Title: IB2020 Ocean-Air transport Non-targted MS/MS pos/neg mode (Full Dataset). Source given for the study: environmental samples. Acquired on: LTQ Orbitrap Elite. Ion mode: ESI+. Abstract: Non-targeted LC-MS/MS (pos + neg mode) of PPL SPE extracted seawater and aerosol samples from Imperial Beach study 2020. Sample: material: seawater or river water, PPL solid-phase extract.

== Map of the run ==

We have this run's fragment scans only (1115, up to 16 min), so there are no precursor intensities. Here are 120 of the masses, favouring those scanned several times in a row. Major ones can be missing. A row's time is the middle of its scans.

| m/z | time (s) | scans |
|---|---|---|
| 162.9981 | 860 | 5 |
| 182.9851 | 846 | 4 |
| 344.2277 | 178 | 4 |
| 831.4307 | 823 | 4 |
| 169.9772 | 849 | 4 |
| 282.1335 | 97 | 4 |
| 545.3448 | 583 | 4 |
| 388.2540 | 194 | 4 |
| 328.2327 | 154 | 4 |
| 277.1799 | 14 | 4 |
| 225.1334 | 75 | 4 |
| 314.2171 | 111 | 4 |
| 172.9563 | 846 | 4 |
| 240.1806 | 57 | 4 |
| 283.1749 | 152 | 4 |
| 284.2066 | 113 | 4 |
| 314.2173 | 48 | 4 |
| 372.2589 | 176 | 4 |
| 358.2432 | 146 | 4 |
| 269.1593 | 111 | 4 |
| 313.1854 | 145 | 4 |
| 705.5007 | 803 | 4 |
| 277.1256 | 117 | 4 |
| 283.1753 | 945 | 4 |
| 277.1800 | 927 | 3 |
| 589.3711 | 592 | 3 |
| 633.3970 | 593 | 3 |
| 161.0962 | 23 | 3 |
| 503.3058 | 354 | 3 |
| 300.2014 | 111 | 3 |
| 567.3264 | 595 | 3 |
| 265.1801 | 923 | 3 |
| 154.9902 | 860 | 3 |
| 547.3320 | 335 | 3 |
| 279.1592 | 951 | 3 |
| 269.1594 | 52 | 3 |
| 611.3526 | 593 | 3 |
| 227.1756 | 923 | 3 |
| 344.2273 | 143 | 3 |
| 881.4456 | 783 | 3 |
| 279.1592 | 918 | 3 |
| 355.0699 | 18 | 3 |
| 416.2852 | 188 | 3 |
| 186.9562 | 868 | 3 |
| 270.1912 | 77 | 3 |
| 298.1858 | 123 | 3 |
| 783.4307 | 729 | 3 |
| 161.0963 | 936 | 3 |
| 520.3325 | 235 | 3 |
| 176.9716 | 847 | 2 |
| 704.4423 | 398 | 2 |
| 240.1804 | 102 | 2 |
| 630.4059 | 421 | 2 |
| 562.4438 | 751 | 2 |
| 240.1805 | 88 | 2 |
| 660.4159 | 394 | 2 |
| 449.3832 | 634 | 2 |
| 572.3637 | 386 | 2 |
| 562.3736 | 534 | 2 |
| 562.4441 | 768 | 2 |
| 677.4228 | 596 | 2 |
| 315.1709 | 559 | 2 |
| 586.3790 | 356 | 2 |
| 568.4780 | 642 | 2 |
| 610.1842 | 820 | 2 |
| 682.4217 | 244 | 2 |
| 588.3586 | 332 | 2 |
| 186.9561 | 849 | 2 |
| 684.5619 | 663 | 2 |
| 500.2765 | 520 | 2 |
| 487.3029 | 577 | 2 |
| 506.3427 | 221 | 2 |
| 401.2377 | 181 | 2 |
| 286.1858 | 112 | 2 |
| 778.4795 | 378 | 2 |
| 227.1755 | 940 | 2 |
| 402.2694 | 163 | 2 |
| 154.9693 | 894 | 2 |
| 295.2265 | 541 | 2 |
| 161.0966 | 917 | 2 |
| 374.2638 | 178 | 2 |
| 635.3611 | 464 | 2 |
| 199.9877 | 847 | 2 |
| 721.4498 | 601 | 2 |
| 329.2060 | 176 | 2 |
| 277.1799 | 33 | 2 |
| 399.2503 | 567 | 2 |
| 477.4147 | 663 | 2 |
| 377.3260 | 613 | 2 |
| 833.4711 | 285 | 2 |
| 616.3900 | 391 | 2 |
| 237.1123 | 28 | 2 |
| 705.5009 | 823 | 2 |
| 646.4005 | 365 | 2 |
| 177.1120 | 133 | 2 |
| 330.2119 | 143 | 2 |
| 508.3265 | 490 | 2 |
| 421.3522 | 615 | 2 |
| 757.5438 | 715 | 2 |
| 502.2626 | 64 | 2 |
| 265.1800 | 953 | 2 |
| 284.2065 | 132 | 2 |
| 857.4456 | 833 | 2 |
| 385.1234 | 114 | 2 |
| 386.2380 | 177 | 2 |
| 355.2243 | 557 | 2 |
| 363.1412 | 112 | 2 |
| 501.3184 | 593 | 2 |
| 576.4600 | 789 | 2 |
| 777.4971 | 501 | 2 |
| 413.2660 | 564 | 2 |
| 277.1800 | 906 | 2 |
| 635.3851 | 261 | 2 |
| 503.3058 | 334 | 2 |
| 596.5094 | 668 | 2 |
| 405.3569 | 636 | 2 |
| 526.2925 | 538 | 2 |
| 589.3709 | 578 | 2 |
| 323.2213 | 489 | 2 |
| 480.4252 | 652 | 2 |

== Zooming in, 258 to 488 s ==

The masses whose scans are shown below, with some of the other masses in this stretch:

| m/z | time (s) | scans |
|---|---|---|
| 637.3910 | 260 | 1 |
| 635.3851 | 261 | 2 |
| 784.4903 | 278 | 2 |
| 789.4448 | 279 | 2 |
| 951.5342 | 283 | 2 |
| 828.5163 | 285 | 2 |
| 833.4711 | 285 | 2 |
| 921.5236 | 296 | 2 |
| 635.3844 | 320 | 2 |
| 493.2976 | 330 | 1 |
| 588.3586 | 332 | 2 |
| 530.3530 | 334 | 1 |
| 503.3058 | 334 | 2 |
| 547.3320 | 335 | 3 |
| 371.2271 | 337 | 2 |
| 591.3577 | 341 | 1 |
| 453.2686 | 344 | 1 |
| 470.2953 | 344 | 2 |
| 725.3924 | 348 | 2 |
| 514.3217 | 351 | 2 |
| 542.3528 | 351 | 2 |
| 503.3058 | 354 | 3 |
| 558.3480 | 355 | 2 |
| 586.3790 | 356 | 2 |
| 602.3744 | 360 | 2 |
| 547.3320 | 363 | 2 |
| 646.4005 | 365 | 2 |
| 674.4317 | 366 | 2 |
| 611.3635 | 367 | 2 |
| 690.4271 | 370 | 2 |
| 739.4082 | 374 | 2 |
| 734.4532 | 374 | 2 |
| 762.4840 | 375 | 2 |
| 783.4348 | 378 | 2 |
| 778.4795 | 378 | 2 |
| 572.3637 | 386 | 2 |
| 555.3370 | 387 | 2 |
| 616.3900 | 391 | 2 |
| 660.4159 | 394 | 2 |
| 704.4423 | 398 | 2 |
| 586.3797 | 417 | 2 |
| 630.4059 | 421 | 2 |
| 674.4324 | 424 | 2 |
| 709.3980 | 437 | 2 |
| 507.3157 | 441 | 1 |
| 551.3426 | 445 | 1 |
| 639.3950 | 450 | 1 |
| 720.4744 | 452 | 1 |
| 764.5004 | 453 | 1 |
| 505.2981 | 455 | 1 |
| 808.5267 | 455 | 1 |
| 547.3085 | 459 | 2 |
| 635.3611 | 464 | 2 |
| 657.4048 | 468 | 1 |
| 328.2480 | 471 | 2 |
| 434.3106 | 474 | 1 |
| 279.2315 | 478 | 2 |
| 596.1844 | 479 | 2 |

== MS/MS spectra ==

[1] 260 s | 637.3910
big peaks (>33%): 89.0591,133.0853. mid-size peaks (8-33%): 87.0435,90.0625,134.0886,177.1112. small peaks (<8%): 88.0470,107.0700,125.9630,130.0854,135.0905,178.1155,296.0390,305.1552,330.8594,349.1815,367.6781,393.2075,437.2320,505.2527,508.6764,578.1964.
Tentatively HO-PEG14-OH, OCCOCCOCCOCCOCCOCCOCCOCCOCCOCCOCCOCCOCCOCCO (C28H58O15, [M+H]+). The selected precursor is its M+2 isotope peak. Estimated probability 0.69.

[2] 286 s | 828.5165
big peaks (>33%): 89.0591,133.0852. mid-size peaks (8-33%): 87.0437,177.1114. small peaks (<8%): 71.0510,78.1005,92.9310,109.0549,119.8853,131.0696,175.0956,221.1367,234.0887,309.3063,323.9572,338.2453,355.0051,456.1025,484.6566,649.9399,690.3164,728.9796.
Tentatively OCCOCCOCCOCCOCCOCCOCCOCCOCCOCCOCCOCCOCCOCCOCCOCCOCCOCCO (C36H74O19, [M+NH4]+). Estimated probability 0.68.
Assigned peaks: 87.0437 = C4H7O2+; 89.0591 = C4H9O2+; 131.0696 = C6H11O3+; 175.0956 = C8H15O4+; 177.1114 = C8H17O4+
Structure candidates for C36H74O19 [M+NH4]+, most likely first: OCCOCCOCCOCCOCCOCCOCCOCCOCCOCCOCCOCCOCCOCCOCCOCCOCCOCCO, p=0.68; something else, p=0.32

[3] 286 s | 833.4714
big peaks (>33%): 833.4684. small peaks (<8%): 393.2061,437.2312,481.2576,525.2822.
Elutes with scan 2, and together they fit one molecule, C36H74O19, as [M+NH4]+ there and [M+Na]+ here. That would make the ion C36H74NaO19+.

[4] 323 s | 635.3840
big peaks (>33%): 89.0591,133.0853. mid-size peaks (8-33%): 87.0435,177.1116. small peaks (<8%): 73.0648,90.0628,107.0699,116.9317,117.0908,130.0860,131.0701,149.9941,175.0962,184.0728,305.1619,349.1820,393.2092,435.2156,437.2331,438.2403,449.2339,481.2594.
[M+H]+ of C28H58O15; probably HO-PEG14-OH, OCCOCCOCCOCCOCCOCCOCCOCCOCCOCCOCCOCCOCCOCCO or a near isomer. Estimated probability 0.81.
Assigned peaks: 87.0435 = C4H7O2+; 89.0591 = C4H9O2+; 107.0699 = C4H11O3+; 131.0701 = C6H11O3+; 177.1116 = C8H17O4+
Structure candidates for C28H58O15 [M+H]+, most likely first: HO-PEG14-OH, OCCOCCOCCOCCOCCOCCOCCOCCOCCOCCOCCOCCOCCOCCO, p=0.41; something else, p=0.59

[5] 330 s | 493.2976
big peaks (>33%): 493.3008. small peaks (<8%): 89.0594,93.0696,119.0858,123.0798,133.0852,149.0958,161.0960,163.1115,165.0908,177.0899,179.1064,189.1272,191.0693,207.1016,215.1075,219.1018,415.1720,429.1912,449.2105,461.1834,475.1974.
Low-mass fragments fit 149.0958 C10H13O+, 123.0798 C8H11O+, 93.0696 C7H9+, 89.0594 C4H9O2+.

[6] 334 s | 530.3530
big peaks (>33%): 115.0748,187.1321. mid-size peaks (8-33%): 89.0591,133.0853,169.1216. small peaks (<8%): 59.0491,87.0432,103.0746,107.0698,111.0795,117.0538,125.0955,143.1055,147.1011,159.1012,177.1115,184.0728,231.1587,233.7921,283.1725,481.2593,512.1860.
Ion C24H52NO11+, likely [M+NH4]+ of C24H48O11; structure open. This scan alone may not settle the call. Estimated probability 0.93.
Assigned peaks: 87.0432 = C4H7O2+; 89.0591 = C4H9O2+; 103.0746 = C5H11O2+; 115.0748 = C6H11O2+; 143.1055 = C8H15O2+; 147.1011 = C7H15O3+; 169.1216 = C10H17O2+; 177.1115 = C8H17O4+; 187.1321 = C10H19O3+
Structure candidates for C24H48O11 [M+NH4]+, most likely first: O=C(CCCCCCCO)OCCOCCOCCOCCOCCOCCOCCOCCO (in silico), p=0.18; something else, p=0.82

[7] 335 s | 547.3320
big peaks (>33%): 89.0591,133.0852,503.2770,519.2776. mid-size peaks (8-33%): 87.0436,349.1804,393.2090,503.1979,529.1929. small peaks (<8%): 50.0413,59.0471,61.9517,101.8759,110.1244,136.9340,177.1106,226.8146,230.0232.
Tentative composition C24H51O13+.

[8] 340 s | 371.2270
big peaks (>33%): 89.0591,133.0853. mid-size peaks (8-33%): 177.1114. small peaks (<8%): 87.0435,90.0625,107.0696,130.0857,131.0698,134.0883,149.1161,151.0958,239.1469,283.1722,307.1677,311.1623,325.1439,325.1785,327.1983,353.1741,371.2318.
Tentatively Octaethylene glycol, OCCOCCOCCOCCOCCOCCOCCOCCO (C16H34O9, [M+H]+). Estimated probability 0.57.
Assigned peaks: 87.0435 = C4H7O2+; 89.0591 = C4H9O2+; 107.0696 = C4H11O3+; 177.1114 = C8H17O4+
Structure candidates for C16H34O9 [M+H]+, most likely first: Octaethylene glycol, OCCOCCOCCOCCOCCOCCOCCOCCO, p=0.57; something else, p=0.43

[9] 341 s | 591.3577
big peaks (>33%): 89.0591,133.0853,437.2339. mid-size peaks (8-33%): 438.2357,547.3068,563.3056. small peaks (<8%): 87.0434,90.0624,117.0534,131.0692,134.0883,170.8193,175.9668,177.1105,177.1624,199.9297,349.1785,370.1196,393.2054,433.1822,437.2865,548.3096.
Tentative composition C26H55O14+.

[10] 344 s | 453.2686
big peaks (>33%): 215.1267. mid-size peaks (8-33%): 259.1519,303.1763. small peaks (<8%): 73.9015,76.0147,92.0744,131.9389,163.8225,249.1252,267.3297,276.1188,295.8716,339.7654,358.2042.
Ion C21H41O10+, likely [M+H]+ of C21H40O10; structure open. This scan alone may not settle the call. Estimated probability 0.80.
Assigned peaks: 215.1267 = C11H19O4+; 249.1252 = C18H17O+; 259.1519 = C13H23O5+

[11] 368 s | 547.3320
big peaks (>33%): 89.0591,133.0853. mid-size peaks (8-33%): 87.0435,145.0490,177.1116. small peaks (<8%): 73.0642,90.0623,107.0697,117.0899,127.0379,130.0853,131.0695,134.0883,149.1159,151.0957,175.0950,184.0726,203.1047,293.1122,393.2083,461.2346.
[M+H]+ of C24H50O13, probably dodecaethylene glycol, OCCOCCOCCOCCOCCOCCOCCOCCOCCOCCOCCOCCO. Estimated probability 0.83.
Assigned peaks: 87.0435 = C4H7O2+; 89.0591 = C4H9O2+ (piece *CCOCCO); 107.0697 = C4H11O3+ (piece *OCCOCCO); 145.0490 = C6H9O4+; 177.1116 = C8H17O4+ (piece *CCOCCOCCOCCO)
Structure candidates for C24H50O13 [M+H]+, most likely first: dodecaethylene glycol, OCCOCCOCCOCCOCCOCCOCCOCCOCCOCCOCCOCCO, p=0.83; something else, p=0.17

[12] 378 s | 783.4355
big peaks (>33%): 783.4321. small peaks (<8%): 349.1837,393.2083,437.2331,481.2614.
Ion C35H68NaO17+, likely [M+Na]+ of C35H68O17; structure open. Another ion of the same compound would help confirm this. Estimated probability 0.86.
Assigned peaks: 349.1837 = C16H29O8+; 393.2083 = C16H34NaO9+; 437.2331 = C18H38NaO10+; 481.2614 = C22H41O11+; 783.4321 = C35H68NaO17+ (precursor)

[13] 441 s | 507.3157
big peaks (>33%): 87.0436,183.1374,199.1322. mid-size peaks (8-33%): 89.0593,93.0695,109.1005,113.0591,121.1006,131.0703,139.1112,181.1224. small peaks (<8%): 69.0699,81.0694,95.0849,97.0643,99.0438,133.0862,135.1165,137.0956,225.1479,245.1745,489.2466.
Candidate ion formulas, none certain: C25H47O10+, score 0.80. Top candidate: [M+H]+ of C25H46O10. Under C25H47O10+: assigned ions: 225.1479 C13H21O3+, 199.1322 C11H19O3+, 183.1374 C11H19O2+, 181.1224 C11H17O2+, 139.1112 C9H15O+, 137.0956 C9H13O+, 135.1165 C10H15+, 131.0703 C6H11O3+, 121.1006 C9H13+, 113.0591 C6H9O2+, 109.1005 C8H13+, 99.0438 C5H7O2+, 97.0643 C6H9O+, 95.0849 C7H11+, 93.0695 C7H9+, 89.0593 C4H9O2+, 87.0436 C4H7O2+, 81.0694 C6H9+.

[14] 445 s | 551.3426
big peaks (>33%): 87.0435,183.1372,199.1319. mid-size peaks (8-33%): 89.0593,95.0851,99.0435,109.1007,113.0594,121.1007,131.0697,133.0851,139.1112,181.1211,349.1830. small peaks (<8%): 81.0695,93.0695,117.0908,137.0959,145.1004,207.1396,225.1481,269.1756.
Candidate ion formulas, none certain: C27H51O11+, score 0.74. Top candidate: [M+H]+ of C27H50O11. Under C27H51O11+: peaks explained: 349.1830 C16H29O8+, 225.1481 C13H21O3+, 199.1319 C11H19O3+, 183.1372 C11H19O2+, 181.1211 C11H17O2+, 145.1004 C11H13+, 139.1112 C9H15O+, 137.0959 C9H13O+, 131.0697 C6H11O3+, 121.1007 C9H13+, 117.0908 C6H13O2+, 113.0594 C6H9O2+, 109.1007 C8H13+, 99.0435 C5H7O2+, 95.0851 C7H11+, 93.0695 C7H9+, 89.0593 C4H9O2+, 87.0435 C4H7O2+, 81.0695 C6H9+.

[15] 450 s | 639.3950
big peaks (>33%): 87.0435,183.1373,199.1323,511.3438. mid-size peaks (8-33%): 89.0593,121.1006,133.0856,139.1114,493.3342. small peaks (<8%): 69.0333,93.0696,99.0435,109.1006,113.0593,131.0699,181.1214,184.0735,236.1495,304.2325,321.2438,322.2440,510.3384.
Tentative composition C31H59O13+. This scan alone may not settle the call. Estimated probability 0.79.
Assigned peaks: 87.0435 = C4H7O2+; 89.0593 = C4H9O2+; 109.1006 = C8H13+; 113.0593 = C6H9O2+; 121.1006 = C9H13+; 131.0699 = C6H11O3+; 139.1114 = C9H15O+; 181.1214 = C11H17O2+; 183.1373 = C11H19O2+; 199.1323 = C11H19O3+; 493.3342 = C25H49O9+; 511.3438 = C25H51O10+

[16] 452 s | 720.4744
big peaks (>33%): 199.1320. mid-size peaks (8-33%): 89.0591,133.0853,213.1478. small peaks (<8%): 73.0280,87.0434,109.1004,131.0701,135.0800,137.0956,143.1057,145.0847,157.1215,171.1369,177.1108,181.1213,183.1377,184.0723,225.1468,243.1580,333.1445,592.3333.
Tentative composition C33H70NO15+. Estimated probability 0.50.
Assigned peaks: 89.0591 = C4H9O2+; 199.1320 = C11H19O3+; 213.1478 = C12H21O3+; 225.1468 = C13H21O3+

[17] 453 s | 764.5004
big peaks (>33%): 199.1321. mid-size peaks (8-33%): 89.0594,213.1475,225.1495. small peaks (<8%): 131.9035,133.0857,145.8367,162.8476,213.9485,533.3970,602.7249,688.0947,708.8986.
Tentative composition C35H74NO16+. This scan alone may not settle the call. Estimated probability 0.67.
Assigned peaks: 89.0594 = C4H9O2+; 199.1321 = C11H19O3+; 213.1475 = C12H21O3+

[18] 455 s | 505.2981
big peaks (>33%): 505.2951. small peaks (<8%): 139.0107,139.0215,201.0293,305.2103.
Tentative composition C23H46NaO10+. Another ion of the same compound would help confirm this.

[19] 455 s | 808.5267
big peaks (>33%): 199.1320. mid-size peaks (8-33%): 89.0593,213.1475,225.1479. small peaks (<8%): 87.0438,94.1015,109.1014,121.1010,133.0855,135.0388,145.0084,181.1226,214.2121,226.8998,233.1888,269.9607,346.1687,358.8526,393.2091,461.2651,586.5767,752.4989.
Low-mass fragments fit 89.0593 C4H9O2+.

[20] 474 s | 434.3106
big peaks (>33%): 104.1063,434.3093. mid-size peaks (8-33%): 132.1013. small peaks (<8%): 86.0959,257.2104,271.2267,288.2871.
[M+H]+ of C22H43NO7; probably CCCCCCCCCCCC(=O)OCC(O)COC(OCC[N+](C)(C)C)C(=O)[O-] or a near isomer. This scan alone may not settle the call. Estimated probability 0.74.
Assigned peaks: 104.1063 = C5H14NO+; 132.1013 = C6H14NO2+; 434.3093 = C22H44NO7+ (precursor)

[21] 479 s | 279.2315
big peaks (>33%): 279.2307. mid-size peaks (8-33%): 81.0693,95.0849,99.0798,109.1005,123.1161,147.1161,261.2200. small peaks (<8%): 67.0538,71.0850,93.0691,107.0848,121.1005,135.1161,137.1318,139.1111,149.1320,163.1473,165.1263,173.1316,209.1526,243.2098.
The ion is C18H31O2+. Estimated probability 1.00. Class: Fatty Acyls.
Assigned peaks: 67.0538 = C5H7+; 71.0850 = C5H11+; 81.0693 = C6H9+; 93.0691 = C7H9+; 95.0849 = C7H11+; 99.0798 = C6H11O+; 107.0848 = C8H11+; 109.1005 = C8H13+; 121.1005 = C9H13+; 123.1161 = C9H15+; 135.1161 = C10H15+; 137.1318 = C10H17+; 139.1111 = C9H15O+; 147.1161 = C11H15+; 149.1320 = C11H17+; 163.1473 = C12H19+; 165.1263 = C11H17O+; 209.1526 = C13H21O2+; 243.2098 = C18H27+; 261.2200 = C18H29O+; 279.2307 = C18H31O2+ (precursor)

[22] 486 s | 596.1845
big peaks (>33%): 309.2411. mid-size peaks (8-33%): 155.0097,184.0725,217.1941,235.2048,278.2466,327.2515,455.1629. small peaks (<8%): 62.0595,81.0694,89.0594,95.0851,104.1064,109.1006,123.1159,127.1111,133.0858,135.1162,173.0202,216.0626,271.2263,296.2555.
Neutral losses: C2H8NO4P to 455.1629. Low-mass fragments fit 127.1111 C8H15O+, 109.1006 C8H13+, 95.0851 C7H11+, 62.0595 C2H8NO+. Candidate ion formulas, none certain: C22H35N3O14P+, score 0.11.

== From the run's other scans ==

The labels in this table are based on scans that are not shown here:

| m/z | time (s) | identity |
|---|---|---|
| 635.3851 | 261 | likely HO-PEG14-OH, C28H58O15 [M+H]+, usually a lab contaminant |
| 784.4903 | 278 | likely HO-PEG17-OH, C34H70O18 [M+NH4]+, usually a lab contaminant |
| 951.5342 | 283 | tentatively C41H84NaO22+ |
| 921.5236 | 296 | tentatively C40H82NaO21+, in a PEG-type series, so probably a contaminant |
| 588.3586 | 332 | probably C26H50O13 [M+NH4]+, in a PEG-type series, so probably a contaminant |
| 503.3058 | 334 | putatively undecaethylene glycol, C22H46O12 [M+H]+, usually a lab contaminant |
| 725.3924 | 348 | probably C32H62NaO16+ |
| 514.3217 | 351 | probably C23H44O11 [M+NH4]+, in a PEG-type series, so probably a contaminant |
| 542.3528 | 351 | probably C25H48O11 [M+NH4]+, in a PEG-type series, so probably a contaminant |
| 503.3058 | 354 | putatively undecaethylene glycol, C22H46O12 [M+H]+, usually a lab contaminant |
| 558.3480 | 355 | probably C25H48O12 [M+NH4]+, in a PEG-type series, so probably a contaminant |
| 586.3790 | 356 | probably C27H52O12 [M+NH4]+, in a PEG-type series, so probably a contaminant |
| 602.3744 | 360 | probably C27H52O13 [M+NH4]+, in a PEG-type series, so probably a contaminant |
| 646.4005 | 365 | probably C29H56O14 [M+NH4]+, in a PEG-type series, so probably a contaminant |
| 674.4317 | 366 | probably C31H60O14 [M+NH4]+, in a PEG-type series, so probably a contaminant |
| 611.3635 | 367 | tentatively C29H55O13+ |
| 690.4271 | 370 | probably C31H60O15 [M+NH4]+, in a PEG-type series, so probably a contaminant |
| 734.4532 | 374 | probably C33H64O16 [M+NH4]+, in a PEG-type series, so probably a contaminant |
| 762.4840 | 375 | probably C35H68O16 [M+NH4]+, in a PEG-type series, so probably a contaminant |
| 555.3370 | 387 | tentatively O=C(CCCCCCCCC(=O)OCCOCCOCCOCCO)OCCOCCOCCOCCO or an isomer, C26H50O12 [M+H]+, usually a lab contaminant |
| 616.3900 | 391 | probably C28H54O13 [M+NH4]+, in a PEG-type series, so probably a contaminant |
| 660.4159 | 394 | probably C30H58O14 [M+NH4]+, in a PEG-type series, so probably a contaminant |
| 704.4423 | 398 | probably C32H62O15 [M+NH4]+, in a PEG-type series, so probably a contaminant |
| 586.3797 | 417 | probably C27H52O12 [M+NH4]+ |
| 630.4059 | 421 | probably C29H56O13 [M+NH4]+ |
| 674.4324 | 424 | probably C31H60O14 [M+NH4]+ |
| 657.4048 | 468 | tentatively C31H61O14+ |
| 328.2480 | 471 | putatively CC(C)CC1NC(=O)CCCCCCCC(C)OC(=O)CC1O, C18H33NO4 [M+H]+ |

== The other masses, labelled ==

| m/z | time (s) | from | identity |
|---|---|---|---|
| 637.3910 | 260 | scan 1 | perhaps an isotope peak of C28H59O15+ |
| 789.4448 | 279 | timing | probably [M+Na]+ of the molecule that gives 784.4903 (likely HO-PEG17-OH), usually a lab contaminant |
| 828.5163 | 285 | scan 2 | tentatively OCCOCCOCCOCCOCCOCCOCCOCCOCCOCCOCCOCCOCCOCCOCCOCCOCCOCCO, C36H74O19 [M+NH4]+, usually a lab contaminant |
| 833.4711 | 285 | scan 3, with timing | probably [M+Na]+ of the molecule that gives 828.5163 (C36H74O19), usually a lab contaminant |
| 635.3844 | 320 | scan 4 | likely HO-PEG14-OH or an isomer, C28H58O15 [M+H]+, usually a lab contaminant |
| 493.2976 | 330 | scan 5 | no label |
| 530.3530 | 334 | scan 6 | probably C24H48O11 [M+NH4]+ |
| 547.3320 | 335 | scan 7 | tentatively C24H51O13+ |
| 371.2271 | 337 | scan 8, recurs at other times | tentatively Octaethylene glycol, C16H34O9 [M+H]+, usually a lab contaminant (perhaps background, or a peak's tail) |
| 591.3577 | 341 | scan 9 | tentatively C26H55O14+ |
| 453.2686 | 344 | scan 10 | probably C21H40O10 [M+H]+ |
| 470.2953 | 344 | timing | probably [M+NH4]+ of the molecule that gives 453.2686 (C21H40O10) |
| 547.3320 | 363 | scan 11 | likely dodecaethylene glycol, C24H50O13 [M+H]+, usually a lab contaminant |
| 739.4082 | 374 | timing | probably [M+Na]+ of the molecule that gives 734.4532 (C33H64O16), in a PEG-type series, so probably a contaminant |
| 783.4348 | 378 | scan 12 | probably C35H68O17 [M+Na]+, in a PEG-type series, so probably a contaminant |
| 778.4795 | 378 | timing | probably [M+NH4]+ of the molecule that gives 783.4348 (C35H68O17), in a PEG-type series, so probably a contaminant |
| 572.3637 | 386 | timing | probably [M+NH4]+ of the molecule that gives 555.3370 (tentatively O=C(CCCCCCCCC(=O)OCCOCCOCCOCCO)OCCOCCOCCOCCO or an isomer), usually a lab contaminant |
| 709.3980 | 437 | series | likely an ethoxylated polymer, in a series with steps of C2H4O |
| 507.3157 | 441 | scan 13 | no label |
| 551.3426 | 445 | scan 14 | no label |
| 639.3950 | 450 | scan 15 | tentatively C31H59O13+ |
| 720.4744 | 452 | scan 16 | tentatively C33H70NO15+ |
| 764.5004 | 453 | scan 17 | tentatively C35H74NO16+ |
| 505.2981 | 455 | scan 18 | tentatively C23H46NaO10+ |
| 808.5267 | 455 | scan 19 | no label |
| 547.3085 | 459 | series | likely an ethoxylated polymer, in a series with steps of C2H4O |
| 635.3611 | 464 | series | likely an ethoxylated polymer, in a series with steps of C2H4O |
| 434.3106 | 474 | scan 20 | likely CCCCCCCCCCCC(=O)OCC(O)COC(OCC[N+](C)(C)C)C(=O)[O-] or an isomer, C22H43NO7 [M+H]+ |
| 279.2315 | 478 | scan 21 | C18H31O2+ |
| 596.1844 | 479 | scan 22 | no label |

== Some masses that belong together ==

- At 278 s, 2 masses probably come from one molecule, likely HO-PEG17-OH (C34H70O18), usually a lab contaminant: 784.4903 [M+NH4]+ and 789.4448 [M+Na]+.
- At 285 s, 2 masses probably come from one molecule, tentatively OCCOCCOCCOCCOCCOCCOCCOCCOCCOCCOCCOCCOCCOCCOCCOCCOCCOCCO (C36H74O19), usually a lab contaminant: 828.5163 [M+NH4]+ and 833.4711 [M+Na]+.
- At 344 s, 2 masses probably come from one molecule, C21H40O10: 453.2686 [M+H]+ and 470.2953 [M+NH4]+.
- At 374 s, 2 masses probably come from one molecule, C33H64O16, in a PEG-type series, so probably a contaminant: 734.4532 [M+NH4]+ and 739.4082 [M+Na]+.
- At 378 s, 2 masses probably come from one molecule, C35H68O17, in a PEG-type series, so probably a contaminant: 783.4348 [M+Na]+ and 778.4795 [M+NH4]+.
- At 387 s, 2 masses probably come from one molecule, tentatively O=C(CCCCCCCCC(=O)OCCOCCOCCOCCO)OCCOCCOCCOCCO or an isomer (C26H50O12), usually a lab contaminant: 555.3370 [M+H]+ and 572.3637 [M+NH4]+.